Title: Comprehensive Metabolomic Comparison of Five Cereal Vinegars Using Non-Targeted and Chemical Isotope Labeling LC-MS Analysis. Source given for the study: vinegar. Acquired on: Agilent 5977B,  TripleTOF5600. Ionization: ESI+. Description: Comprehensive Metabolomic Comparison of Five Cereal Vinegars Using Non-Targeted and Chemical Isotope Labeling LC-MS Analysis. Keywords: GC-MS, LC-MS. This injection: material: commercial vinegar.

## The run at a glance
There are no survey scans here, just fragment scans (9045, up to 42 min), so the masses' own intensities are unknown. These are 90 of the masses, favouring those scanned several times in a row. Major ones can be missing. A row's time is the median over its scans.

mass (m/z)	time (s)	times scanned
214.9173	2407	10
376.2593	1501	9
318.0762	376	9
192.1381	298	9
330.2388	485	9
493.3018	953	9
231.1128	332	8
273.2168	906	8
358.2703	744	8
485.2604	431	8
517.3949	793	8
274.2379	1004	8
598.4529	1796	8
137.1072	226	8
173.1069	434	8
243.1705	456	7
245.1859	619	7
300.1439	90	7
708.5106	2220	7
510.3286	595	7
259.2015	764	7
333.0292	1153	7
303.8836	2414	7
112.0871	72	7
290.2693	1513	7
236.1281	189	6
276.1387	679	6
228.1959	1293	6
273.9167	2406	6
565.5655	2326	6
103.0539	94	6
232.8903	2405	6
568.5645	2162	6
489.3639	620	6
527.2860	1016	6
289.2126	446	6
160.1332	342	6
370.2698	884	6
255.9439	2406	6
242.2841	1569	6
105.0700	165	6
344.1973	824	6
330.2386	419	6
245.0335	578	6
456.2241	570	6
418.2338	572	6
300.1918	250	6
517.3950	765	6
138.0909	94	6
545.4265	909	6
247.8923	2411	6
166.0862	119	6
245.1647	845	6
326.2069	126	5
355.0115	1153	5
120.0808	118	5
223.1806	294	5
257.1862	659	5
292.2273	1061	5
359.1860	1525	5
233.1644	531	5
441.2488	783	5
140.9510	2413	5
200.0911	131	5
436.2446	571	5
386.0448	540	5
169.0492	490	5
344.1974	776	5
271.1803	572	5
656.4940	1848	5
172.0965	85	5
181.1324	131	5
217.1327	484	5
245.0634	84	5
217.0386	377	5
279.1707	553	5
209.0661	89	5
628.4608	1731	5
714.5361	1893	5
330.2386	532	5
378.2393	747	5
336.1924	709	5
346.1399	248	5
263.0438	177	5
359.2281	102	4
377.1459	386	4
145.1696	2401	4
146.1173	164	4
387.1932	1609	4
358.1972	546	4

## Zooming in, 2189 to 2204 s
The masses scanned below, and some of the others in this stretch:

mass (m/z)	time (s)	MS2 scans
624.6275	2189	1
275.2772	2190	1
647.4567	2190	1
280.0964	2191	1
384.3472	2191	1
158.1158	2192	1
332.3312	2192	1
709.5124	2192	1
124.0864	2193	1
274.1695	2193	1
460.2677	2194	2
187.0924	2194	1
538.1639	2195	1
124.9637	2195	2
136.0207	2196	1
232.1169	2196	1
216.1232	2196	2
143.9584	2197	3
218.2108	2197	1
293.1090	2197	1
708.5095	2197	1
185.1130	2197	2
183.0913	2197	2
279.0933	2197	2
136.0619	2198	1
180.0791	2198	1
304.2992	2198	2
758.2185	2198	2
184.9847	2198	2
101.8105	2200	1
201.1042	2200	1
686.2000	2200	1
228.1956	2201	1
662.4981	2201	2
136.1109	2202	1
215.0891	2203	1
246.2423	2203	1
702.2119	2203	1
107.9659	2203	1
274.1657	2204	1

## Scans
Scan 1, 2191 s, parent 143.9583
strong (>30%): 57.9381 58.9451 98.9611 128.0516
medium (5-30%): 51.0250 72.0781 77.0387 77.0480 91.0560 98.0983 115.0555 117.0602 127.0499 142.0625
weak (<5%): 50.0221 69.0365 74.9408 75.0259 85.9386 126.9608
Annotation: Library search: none. No confident formula.

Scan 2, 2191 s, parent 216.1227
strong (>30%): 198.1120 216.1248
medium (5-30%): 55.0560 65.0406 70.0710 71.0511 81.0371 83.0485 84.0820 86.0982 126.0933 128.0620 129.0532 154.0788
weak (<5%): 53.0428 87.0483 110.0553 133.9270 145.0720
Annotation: Ion formula probably C10H18NO4+. This spectrum alone may not be enough to confirm it.
Assigned peaks:
- 216.1248 = C10H18NO4+ (precursor)
- 198.1120 = C10H16NO3+ (H2O lost)
- 128.0620 = C10H8+•
- 84.0820 = C5H10N+
- 83.0485 = C5H7O+

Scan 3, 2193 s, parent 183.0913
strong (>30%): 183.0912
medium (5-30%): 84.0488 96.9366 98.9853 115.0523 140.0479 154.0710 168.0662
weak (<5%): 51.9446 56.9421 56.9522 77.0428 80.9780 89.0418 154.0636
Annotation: Ion formula probably C12H11N2+. A better scan would help confirm this.

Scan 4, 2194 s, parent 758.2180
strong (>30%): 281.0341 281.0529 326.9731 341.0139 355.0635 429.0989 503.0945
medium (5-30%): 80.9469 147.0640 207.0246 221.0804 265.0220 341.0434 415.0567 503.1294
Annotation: Likely siloxane background ion. A better scan would help confirm this.

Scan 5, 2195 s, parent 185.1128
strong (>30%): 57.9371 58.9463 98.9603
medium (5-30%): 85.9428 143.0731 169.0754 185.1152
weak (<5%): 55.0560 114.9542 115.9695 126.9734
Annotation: Likely inorganic or metal-containing ion.

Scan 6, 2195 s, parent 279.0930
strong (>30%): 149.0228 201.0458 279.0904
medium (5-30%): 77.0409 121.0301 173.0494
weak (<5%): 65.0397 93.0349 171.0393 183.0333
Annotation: The ion is C18H16OP+.

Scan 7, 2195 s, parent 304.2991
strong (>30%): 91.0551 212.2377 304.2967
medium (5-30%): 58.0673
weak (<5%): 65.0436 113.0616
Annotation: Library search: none. Tentative formulas, best first: C21H38N+, score 0.80. If C21H38N+: fragment formulas: 212.2377 C14H30N+, 91.0551 C7H7+.

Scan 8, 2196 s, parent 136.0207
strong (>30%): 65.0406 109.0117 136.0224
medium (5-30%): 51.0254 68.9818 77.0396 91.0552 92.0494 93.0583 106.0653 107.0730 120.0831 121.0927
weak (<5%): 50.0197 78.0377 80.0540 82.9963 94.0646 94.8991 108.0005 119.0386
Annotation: Ion C7H6NS+, likely [M+H]+ of C7H5NS; structure open.

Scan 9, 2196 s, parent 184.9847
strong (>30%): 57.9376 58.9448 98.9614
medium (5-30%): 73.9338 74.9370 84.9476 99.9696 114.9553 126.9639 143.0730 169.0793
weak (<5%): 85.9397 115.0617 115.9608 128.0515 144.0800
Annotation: Likely inorganic or metal-containing ion.

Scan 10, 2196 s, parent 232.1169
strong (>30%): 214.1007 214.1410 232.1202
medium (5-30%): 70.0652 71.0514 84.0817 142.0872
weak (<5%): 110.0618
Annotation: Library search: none. No confident formula. Mass differences fit C6H10O5 to 70.0652. Low-mass fragments fit 84.0817 C5H10N+, 70.0652 C4H8N+. Often a marker: 84.0817 (lysine or pipecolate immonium), 70.0652 (proline immonium); isomers are possible.

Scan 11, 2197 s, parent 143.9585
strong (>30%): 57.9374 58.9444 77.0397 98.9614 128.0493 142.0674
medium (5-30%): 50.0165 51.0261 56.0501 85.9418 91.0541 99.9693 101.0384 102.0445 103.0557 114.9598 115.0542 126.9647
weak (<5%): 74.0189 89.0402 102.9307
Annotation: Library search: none. No confident formula. Mass differences fit CO2 to 99.9693.

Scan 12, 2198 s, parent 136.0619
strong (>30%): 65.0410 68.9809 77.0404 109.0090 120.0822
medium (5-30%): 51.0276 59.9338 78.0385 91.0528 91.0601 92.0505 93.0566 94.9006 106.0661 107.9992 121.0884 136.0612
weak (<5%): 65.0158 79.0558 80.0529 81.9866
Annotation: The ion is C5H6N5+. Much of the strong signal is not assigned to this ion.

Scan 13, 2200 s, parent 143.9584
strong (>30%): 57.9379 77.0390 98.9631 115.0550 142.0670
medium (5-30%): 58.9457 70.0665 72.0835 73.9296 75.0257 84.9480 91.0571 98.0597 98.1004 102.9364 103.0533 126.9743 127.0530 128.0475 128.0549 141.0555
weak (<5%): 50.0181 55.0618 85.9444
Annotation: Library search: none. No confident formula.

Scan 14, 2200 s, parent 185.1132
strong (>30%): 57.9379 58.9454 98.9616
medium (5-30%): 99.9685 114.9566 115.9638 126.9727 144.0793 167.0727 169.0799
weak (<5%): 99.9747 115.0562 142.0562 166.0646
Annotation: Likely inorganic or metal-containing ion.

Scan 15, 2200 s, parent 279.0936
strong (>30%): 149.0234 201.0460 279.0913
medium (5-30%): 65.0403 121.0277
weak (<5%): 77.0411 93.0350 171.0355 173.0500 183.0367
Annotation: The ion is C18H16OP+. Much of the strong signal is not assigned to this ion.

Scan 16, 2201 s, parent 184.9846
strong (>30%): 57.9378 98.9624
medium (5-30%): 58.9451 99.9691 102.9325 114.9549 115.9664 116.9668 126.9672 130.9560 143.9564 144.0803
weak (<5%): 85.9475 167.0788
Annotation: Likely inorganic or metal-containing ion.

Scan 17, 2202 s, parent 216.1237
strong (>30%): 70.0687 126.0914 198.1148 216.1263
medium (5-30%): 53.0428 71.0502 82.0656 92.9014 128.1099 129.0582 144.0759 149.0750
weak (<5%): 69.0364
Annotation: Ion formula probably C10H18NO4+. This spectrum alone may not be enough to confirm it.

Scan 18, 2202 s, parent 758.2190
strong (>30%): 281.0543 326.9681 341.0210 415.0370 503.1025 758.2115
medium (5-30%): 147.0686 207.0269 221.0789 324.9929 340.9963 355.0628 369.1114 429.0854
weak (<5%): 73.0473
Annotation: Likely siloxane background ion.

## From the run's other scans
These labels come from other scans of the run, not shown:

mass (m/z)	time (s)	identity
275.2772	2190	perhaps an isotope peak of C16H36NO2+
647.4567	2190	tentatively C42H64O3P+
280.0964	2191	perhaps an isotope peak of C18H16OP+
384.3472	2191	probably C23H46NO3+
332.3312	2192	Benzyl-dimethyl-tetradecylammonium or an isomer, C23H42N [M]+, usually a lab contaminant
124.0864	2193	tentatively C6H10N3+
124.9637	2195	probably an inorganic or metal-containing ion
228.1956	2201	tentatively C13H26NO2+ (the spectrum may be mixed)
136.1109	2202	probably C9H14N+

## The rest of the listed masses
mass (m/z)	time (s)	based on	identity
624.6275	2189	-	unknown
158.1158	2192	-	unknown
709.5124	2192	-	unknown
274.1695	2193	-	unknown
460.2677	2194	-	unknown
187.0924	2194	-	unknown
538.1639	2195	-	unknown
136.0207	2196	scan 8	probably C7H5NS [M+H]+
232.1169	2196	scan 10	unknown
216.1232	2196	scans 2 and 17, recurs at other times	tentatively C10H18NO4+ (perhaps background, or a peak's tail)
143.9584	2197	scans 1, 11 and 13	unknown
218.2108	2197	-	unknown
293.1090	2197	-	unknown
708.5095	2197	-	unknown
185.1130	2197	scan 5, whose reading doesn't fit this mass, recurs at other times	unknown (perhaps background, or a peak's tail)
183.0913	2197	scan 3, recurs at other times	tentatively C12H11N2+ (perhaps background, or a peak's tail)
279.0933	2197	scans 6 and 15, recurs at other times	probably C18H16OP+ (perhaps background, or a peak's tail)
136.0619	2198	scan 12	probably C5H6N5+ (the spectrum may be mixed)
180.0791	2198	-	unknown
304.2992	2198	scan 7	unknown
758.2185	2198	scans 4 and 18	probably a siloxane background ion
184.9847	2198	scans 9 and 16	probably an inorganic or metal-containing ion
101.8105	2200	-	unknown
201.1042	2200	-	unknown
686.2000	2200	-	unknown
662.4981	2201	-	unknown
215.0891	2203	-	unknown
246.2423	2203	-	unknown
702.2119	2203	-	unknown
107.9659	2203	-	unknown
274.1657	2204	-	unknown